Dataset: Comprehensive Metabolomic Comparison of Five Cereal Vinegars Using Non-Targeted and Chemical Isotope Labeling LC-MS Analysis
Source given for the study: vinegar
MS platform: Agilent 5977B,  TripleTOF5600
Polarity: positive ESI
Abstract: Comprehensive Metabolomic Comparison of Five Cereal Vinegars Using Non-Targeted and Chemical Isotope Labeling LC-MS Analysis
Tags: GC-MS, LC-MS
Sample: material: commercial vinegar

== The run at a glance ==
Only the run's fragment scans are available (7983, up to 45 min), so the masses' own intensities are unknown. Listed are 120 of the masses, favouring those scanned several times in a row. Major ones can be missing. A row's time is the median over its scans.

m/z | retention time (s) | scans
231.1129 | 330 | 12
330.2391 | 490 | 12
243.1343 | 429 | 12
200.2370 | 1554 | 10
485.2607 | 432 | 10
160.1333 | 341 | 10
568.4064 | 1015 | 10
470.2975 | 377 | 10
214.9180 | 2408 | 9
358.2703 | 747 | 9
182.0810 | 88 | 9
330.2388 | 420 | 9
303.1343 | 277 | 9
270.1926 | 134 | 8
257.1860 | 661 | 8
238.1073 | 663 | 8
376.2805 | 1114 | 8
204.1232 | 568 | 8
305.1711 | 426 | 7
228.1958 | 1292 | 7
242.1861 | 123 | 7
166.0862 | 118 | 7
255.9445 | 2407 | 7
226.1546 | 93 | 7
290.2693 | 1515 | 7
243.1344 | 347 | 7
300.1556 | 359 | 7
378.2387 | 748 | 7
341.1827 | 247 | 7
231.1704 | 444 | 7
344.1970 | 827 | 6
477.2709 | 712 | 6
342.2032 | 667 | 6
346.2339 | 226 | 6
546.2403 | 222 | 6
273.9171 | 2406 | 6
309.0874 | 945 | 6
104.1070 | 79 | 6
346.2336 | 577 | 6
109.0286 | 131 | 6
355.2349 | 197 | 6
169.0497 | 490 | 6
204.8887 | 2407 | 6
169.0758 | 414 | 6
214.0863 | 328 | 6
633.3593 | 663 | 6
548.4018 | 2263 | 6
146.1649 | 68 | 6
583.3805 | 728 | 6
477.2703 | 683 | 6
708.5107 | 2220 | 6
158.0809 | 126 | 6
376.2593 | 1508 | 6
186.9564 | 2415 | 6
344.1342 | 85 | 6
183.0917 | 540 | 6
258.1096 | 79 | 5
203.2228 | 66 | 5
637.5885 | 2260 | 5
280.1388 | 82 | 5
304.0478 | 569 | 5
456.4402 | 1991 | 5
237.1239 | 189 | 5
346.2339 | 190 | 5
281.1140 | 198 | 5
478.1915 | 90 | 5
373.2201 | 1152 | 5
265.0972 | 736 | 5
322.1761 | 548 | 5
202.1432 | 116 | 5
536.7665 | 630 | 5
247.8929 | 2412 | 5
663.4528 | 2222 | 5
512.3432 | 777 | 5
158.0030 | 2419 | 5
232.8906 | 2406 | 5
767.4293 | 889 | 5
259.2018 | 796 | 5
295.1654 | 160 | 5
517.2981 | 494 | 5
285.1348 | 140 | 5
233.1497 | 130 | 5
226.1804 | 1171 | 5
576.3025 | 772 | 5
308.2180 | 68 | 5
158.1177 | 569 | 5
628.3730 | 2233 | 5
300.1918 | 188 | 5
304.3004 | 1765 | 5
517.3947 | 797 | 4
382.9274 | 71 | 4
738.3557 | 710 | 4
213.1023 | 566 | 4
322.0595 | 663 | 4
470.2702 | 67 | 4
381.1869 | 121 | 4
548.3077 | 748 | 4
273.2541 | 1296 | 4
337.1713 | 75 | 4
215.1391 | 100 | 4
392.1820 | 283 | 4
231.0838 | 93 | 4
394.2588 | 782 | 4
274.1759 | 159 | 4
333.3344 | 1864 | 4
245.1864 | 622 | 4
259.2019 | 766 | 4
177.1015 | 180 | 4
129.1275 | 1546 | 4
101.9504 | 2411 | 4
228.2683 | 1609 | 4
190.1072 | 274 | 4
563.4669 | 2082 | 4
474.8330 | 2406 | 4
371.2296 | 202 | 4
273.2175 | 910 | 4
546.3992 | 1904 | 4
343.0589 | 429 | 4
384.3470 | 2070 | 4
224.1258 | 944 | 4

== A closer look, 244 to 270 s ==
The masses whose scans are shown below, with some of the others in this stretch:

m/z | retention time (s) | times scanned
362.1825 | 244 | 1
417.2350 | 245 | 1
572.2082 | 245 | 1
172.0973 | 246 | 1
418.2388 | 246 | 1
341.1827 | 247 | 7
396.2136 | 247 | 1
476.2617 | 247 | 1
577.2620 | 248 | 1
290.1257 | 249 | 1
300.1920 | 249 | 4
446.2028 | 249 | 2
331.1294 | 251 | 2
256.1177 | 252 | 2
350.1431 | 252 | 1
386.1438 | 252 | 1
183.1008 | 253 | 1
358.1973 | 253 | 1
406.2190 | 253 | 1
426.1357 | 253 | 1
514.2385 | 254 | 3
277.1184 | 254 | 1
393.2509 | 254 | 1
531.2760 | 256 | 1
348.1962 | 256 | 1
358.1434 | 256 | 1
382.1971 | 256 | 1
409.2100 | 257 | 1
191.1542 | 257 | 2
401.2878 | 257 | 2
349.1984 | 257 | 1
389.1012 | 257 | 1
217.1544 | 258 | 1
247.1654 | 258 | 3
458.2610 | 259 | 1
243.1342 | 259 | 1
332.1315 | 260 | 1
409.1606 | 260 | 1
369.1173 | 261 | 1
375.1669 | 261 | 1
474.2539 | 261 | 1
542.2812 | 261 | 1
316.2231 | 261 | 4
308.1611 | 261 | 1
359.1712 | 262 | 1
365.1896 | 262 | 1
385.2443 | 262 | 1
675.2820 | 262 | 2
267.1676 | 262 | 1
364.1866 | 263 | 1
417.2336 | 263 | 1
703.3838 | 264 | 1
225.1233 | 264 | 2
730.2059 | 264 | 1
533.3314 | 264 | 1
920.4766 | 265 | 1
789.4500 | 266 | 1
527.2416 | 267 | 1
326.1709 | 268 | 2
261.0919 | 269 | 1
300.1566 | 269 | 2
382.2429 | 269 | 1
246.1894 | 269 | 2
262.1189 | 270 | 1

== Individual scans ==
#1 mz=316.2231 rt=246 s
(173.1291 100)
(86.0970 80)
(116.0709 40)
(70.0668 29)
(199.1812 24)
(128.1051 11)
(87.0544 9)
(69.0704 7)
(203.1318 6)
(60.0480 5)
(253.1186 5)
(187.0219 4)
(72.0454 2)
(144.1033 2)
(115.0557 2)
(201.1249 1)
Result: Ion C15H30N3O4+, likely [M+H]+ of C15H29N3O4; structure open.
Peak formulas, by exact mass: m/z 69.0704 C5H9+; m/z 86.0970 C5H12N+; m/z 87.0544 C3H7N2O+; m/z 116.0709 C5H10NO2+; m/z 173.1291 C8H17N2O2+; m/z 199.1812 C11H23N2O+

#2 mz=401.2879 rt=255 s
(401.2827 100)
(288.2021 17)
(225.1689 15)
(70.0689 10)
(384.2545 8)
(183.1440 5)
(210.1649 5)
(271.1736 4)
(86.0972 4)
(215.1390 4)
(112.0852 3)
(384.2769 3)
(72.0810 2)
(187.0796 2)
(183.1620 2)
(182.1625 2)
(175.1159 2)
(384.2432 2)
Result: Small ions: 86.0972 C5H12N+, 72.0810 C4H10N+. Commonly read as 86.0972 (leucine or isoleucine immonium), though other structures fit. No confident formula. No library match.

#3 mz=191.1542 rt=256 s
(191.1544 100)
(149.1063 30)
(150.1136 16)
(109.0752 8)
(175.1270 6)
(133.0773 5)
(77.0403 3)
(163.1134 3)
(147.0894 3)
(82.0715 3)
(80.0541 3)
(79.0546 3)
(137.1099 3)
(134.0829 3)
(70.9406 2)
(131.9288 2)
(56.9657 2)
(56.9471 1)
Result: Ion C12H19N2+, likely [M+H]+ of C12H18N2; structure open.

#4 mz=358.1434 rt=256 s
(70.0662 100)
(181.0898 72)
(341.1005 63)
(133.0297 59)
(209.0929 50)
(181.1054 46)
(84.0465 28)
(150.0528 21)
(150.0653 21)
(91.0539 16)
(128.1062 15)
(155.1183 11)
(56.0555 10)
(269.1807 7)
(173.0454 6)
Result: Small ions: 91.0539 C7H7+, 70.0662 C4H8N+. Commonly read as 91.0539 (benzyl or tropylium), 70.0662 (proline immonium), though other structures fit. No confident formula. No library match.

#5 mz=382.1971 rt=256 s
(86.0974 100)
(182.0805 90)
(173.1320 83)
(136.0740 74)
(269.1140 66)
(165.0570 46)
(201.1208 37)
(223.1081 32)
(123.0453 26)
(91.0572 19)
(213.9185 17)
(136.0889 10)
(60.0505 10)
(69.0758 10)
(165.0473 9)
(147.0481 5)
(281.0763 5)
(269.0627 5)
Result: Tentatively Ile-Ser-Tyr, CCC(C)C(N)C(=O)NC(CO)C(=O)NC(Cc1ccc(O)cc1)C(=O)O or a related isomer (C18H27N3O6, [M+H]+).
Peak formulas, by exact mass: m/z 86.0974 C5H12N+; m/z 123.0453 C7H7O2+; m/z 136.0889 C9H12O+•; m/z 165.0570 C12H7N+•; m/z 173.1320 C13H17+; m/z 182.0805 C9H12NO3+; m/z 223.1081 C11H15N2O3+; m/z 269.1140 C12H17N2O5+; m/z 281.0763 C12H13N2O6+
Ranked candidates for C18H27N3O6 [M+H]+: Ile-Ser-Tyr, CCC(C)C(N)C(=O)NC(CO)C(=O)NC(Cc1ccc(O)cc1)C(=O)O, p=43%; something else, p=57%

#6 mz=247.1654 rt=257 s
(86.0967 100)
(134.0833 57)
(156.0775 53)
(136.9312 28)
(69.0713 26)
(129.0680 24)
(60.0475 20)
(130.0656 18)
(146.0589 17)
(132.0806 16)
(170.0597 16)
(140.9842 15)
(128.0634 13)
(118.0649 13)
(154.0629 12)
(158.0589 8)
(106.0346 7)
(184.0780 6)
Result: Ion C11H23N2O4+, likely [M+H]+ of C11H22N2O4; structure open. Likely class: Carboxylic acids and derivatives.
Peak formulas, by exact mass: m/z 86.0967 C5H12N+; m/z 118.0649 C8H8N+; m/z 128.0634 C10H8+•; m/z 130.0656 C9H8N+; m/z 132.0806 C9H10N+; m/z 134.0833 C8H10N2+•; m/z 154.0629 C8H10O3+•

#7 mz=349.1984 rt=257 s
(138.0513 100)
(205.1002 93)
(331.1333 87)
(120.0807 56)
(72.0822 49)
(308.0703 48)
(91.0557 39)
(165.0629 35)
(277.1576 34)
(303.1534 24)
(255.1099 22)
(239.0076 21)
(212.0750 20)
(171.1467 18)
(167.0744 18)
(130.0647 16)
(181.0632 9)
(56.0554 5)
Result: Best ion formula, uncertain: C15H30N3O4S+. What was isolated is the M+1 isotope of that ion.

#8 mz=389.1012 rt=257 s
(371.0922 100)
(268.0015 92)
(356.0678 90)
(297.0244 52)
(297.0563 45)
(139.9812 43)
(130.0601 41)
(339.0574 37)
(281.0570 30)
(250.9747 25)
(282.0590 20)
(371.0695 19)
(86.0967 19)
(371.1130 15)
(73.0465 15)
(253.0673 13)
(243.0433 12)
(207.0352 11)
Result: Neutral losses: H2O to 371.0922, C6H10O4 to 243.0433. Small ions: 86.0967 C5H12N+. Commonly read as 86.0967 (leucine or isoleucine immonium), though other structures fit. No confident formula. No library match.

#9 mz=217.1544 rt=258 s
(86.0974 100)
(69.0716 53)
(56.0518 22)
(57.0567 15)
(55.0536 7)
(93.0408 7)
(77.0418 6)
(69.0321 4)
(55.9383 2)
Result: Small ions: 86.0974 C5H12N+, 55.0536 C4H7+. Commonly read as 86.0974 (leucine or isoleucine immonium), though other structures fit. No confident formula. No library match.

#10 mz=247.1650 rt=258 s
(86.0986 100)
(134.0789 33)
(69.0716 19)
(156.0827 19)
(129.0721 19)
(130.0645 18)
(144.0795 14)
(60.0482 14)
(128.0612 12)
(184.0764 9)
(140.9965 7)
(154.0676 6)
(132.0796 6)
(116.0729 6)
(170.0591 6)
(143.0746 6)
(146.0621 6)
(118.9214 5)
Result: Ion C11H23N2O4+, likely [M+H]+ of C11H22N2O4; structure open. Some main peaks are unassigned, so the spectrum may be mixed.

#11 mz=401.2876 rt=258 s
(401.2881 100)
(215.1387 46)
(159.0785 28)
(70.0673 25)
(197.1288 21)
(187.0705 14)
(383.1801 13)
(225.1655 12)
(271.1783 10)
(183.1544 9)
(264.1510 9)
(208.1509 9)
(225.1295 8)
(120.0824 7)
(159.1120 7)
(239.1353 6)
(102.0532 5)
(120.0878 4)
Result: Ion C18H37N6O4+, likely [M+H]+ of C18H36N6O4; structure open. This scan alone may not settle the call.
Peak formulas, by exact mass: m/z 159.0785 C9H9N3+•; m/z 197.1288 C10H17N2O2+; m/z 215.1387 C10H19N2O3+; m/z 401.2881 C18H37N6O4+ (precursor)
Ranked candidates for C18H36N6O4 [M+H]+: Arg-Ile-Ile, CCC(C)C(NC(=O)C(NC(=O)C(N)CCCN=C(N)N)C(C)CC)C(=O)O, p=24%; Ile-Arg-Ile, CCC(C)C(N)C(=O)NC(CCCN=C(N)N)C(=O)NC(C(=O)O)C(C)CC, p=14%; Ile-Arg-Leu, CCC(C)C(N)C(=O)NC(CCCN=C(N)N)C(=O)NC(CC(C)C)C(=O)O, p=3%; Arg-Ile-Leu, CCC(C)C(NC(=O)C(N)CCCN=C(N)N)C(=O)NC(CC(C)C)C(=O)O, p=3%; Leu-Arg-Ile, CCC(C)C(NC(=O)C(CCCN=C(N)N)NC(=O)C(N)CC(C)C)C(=O)O, p=3%; something else, p=53%

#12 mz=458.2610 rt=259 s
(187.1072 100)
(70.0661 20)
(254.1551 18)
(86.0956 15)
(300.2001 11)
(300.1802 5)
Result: Ion formula C20H36N5O7+; adduct and structure open. Another ion of the same compound would help confirm this.
Peak formulas, by exact mass: m/z 70.0661 C4H8N+; m/z 86.0956 C5H12N+; m/z 187.1072 C8H15N2O3+; m/z 254.1551 C17H20NO+; m/z 300.1802 C15H26NO5+

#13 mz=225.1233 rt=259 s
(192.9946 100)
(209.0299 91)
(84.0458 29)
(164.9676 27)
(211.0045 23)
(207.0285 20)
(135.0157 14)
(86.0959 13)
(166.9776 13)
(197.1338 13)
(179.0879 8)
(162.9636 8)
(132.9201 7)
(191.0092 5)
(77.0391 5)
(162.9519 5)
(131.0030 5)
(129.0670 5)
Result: Best ion formula, uncertain: C11H17N2O3+. This scan alone may not settle the call. Some main peaks are unassigned, so the spectrum may be mixed.

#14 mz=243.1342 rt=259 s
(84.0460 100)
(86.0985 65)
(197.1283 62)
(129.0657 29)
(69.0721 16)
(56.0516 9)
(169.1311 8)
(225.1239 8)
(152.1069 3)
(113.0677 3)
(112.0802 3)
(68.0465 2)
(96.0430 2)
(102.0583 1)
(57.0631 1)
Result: Best ion formula, uncertain: C11H19N2O4+. Another ion of the same compound would help confirm this. Some main peaks are unassigned, so the spectrum may be mixed.

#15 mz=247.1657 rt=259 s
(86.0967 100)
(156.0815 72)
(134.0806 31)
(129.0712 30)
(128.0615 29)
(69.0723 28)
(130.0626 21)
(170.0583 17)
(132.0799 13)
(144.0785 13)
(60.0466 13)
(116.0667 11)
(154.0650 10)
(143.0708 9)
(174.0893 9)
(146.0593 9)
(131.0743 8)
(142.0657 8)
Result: Ion C11H23N2O4+, likely [M+H]+ of C11H22N2O4; structure open.
Peak formulas, by exact mass: m/z 86.0967 C5H12N+; m/z 128.0615 C10H8+•; m/z 129.0712 C10H9+; m/z 132.0799 C9H10N+; m/z 134.0806 C5H12NO3+; m/z 143.0708 C7H11O3+

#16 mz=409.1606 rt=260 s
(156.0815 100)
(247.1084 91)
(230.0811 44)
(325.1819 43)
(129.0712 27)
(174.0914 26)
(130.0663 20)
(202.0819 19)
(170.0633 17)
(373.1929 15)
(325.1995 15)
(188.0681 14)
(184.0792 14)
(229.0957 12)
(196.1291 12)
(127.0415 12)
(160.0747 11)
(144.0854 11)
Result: Neutral losses: C6H10O5 to 247.1084. Small ions: 156.0815 C11H10N+, 130.0663 C9H8N+, 129.0712 C10H9+. Commonly read as 130.0663 (indole methylene), though other structures fit. Tentative formulas, best first: C20H29N2O3S2+, score 0.25. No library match.

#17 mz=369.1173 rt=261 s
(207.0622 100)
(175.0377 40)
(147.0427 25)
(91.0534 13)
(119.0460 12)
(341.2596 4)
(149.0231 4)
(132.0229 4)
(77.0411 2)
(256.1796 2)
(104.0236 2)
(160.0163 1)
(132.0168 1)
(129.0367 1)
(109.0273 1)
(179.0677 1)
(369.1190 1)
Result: Best ion formula, uncertain: C17H21O9+. The call may need more than this one scan. Some main peaks are unassigned, so the spectrum may be mixed.

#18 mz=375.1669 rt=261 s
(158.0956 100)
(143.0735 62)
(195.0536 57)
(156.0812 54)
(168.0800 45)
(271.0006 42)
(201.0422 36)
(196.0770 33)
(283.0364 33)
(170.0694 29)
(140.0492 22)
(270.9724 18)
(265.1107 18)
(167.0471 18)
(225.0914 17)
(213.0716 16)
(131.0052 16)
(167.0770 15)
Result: Small ions: 156.0812 C11H10N+. Tentative formulas, best first: C16H28N2O6P+, score 0.10. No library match.

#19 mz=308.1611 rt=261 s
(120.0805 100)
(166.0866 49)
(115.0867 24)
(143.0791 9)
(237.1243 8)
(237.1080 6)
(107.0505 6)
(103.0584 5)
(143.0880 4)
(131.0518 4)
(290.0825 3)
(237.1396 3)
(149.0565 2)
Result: Ion C15H22N3O4+, likely [M+H]+ of C15H21N3O4; structure open.
Peak formulas, by exact mass: m/z 107.0505 C7H7O+; m/z 115.0867 C5H11N2O+; m/z 120.0805 C8H10N+; m/z 166.0866 C9H12NO2+; m/z 237.1243 C12H17N2O3+ loss of C3H5NO

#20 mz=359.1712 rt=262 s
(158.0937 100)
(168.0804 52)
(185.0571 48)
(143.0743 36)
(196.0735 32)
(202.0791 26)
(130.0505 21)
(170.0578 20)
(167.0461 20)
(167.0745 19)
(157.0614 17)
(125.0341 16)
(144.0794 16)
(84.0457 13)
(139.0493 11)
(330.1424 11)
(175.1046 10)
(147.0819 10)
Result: Ion C18H23N4O4+, likely [M+H]+ of C18H22N4O4; structure open. Likely class: Carboxylic acids and derivatives.
Peak formulas, by exact mass: m/z 84.0457 C4H6NO+; m/z 125.0341 C5H5N2O2+; m/z 130.0505 C5H8NO3+; m/z 143.0743 C10H9N+•; m/z 147.0819 C10H11O+; m/z 157.0614 C6H9N2O3+; m/z 167.0461 C7H7N2O3+; m/z 167.0745 C12H9N+•; m/z 168.0804 C12H10N+; m/z 185.0571 C7H9N2O4+; m/z 202.0791 C16H10+•
Ranked candidates for C18H22N4O4 [M+H]+: CC1NC(C(=O)NC(CCC(N)=O)C(=O)O)Cc2c1[nH]c1ccccc21 (in silico), p=18%; something else, p=82%

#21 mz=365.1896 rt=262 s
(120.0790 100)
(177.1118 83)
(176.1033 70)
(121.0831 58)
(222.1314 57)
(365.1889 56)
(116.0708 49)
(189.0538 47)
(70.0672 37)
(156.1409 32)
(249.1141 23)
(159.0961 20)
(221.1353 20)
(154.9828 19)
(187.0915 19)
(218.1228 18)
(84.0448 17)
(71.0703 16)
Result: Tentatively Phe-Thr-Pro, CC(O)C(NC(=O)C(N)Cc1ccccc1)C(=O)N1CCCC1C(=O)O or a related isomer (C18H25N3O5, [M+H]+). Likely class: Carboxylic acids and derivatives. What was isolated is the M+1 isotope of that ion.

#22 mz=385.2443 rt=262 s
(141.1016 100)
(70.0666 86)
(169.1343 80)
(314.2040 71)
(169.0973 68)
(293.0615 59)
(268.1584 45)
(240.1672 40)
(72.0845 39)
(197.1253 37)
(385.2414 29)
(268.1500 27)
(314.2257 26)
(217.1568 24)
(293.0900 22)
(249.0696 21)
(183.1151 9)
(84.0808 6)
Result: Ion C18H33N4O5+, likely [M+H]+ of C18H32N4O5; structure open.

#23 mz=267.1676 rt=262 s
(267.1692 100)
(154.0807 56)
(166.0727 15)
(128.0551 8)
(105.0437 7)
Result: Best ion formula, uncertain: C12H24N2NaO3+.

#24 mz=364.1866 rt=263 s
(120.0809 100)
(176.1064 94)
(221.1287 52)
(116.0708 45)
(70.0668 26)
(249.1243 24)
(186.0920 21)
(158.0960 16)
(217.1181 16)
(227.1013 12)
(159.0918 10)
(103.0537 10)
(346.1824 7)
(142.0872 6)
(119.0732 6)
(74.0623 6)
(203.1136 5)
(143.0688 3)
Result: Likely Phe-Thr-Pro, CC(O)C(NC(=O)C(N)Cc1ccccc1)C(=O)N1CCCC1C(=O)O or a close isomer (C18H25N3O5, [M+H]+).
Peak formulas, by exact mass: m/z 103.0537 C8H7+; m/z 116.0708 C5H10NO2+; m/z 120.0809 C8H10N+; m/z 142.0872 C7H12NO2+; m/z 158.0960 C11H12N+; m/z 159.0918 C10H11N2+; m/z 176.1064 C11H14NO+; m/z 186.0920 C12H12NO+; m/z 217.1181 C9H17N2O4+; m/z 221.1287 C12H17N2O2+; m/z 249.1243 C13H17N2O3+

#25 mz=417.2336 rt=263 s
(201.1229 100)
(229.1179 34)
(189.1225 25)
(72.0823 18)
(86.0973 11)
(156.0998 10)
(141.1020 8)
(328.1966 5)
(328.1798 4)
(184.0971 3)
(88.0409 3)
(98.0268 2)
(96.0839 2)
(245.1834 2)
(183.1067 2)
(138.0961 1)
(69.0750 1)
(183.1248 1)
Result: Ion C18H33N4O7+, likely [M+H]+ of C18H32N4O7; structure open.
Peak formulas, by exact mass: m/z 86.0973 C5H12N+; m/z 141.1020 C7H13N2O+; m/z 189.1225 C8H17N2O3+; m/z 201.1229 C9H17N2O3+; m/z 229.1179 C10H17N2O4+

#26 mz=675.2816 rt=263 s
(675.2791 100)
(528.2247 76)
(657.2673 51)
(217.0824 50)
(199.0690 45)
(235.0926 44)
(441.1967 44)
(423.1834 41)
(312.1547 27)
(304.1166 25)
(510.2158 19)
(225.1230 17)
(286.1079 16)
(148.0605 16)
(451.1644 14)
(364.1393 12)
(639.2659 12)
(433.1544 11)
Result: Tentative formulas, best first: C39H39N4O7+, score 0.18. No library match.

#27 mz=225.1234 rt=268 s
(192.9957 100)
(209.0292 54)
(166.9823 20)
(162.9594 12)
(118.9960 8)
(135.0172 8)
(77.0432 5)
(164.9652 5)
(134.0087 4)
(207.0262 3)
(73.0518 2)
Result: Best ion formula, uncertain: C11H17N2O3+. This scan alone may not settle the call. Some main peaks are unassigned, so the spectrum may be mixed.

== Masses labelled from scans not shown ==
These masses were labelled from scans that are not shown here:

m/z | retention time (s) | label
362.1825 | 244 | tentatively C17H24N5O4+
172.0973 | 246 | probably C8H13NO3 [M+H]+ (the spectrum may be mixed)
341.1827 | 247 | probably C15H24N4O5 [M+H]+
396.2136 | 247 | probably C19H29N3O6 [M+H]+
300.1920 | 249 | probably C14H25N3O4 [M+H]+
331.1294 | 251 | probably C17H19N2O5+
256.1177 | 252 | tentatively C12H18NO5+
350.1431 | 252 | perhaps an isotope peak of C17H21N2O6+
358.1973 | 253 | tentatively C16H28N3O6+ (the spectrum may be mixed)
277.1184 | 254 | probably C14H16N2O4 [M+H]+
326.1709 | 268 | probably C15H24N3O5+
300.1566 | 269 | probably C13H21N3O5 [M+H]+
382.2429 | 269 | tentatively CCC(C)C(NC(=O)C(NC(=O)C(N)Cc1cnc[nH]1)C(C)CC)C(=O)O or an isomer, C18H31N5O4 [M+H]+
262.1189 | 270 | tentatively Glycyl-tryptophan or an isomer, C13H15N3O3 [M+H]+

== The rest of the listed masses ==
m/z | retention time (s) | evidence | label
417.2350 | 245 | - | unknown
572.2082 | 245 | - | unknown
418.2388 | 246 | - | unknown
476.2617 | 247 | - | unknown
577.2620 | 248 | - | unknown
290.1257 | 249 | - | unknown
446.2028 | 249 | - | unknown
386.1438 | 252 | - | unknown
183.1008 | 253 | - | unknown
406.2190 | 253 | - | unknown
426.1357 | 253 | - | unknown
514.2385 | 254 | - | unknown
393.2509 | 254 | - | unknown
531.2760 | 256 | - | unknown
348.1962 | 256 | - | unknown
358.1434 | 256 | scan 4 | unknown
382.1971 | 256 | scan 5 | tentatively Ile-Ser-Tyr or an isomer, C18H27N3O6 [M+H]+
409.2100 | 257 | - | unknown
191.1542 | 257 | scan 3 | probably C12H18N2 [M+H]+
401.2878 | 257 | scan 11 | probably C18H36N6O4 [M+H]+
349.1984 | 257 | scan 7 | perhaps an isotope peak of C15H30N3O4S+
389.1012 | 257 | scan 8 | unknown
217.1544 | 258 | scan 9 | unknown
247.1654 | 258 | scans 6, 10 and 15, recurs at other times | probably C11H22N2O4 [M+H]+ (perhaps background, or a peak's tail)
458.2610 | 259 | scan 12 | probably C20H36N5O7+
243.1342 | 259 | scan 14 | tentatively C11H19N2O4+ (the spectrum may be mixed)
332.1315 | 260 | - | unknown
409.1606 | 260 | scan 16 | unknown
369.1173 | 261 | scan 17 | tentatively C17H21O9+ (the spectrum may be mixed)
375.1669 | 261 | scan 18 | unknown
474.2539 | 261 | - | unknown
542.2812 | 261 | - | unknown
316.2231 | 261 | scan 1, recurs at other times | probably C15H29N3O4 [M+H]+ (perhaps background, or a peak's tail)
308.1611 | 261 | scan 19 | probably C15H21N3O4 [M+H]+
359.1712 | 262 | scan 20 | probably C18H22N4O4 [M+H]+
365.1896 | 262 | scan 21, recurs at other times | perhaps an isotope peak of C18H26N3O5+ (perhaps background, or a peak's tail)
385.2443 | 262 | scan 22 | probably C18H32N4O5 [M+H]+
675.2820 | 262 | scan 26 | unknown
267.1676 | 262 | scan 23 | tentatively C12H24N2NaO3+
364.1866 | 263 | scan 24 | likely Phe-Thr-Pro or an isomer, C18H25N3O5 [M+H]+
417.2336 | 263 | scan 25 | probably C18H32N4O7 [M+H]+
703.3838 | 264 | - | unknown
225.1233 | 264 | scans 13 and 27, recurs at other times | tentatively C11H17N2O3+ (the spectrum may be mixed) (perhaps background, or a peak's tail)
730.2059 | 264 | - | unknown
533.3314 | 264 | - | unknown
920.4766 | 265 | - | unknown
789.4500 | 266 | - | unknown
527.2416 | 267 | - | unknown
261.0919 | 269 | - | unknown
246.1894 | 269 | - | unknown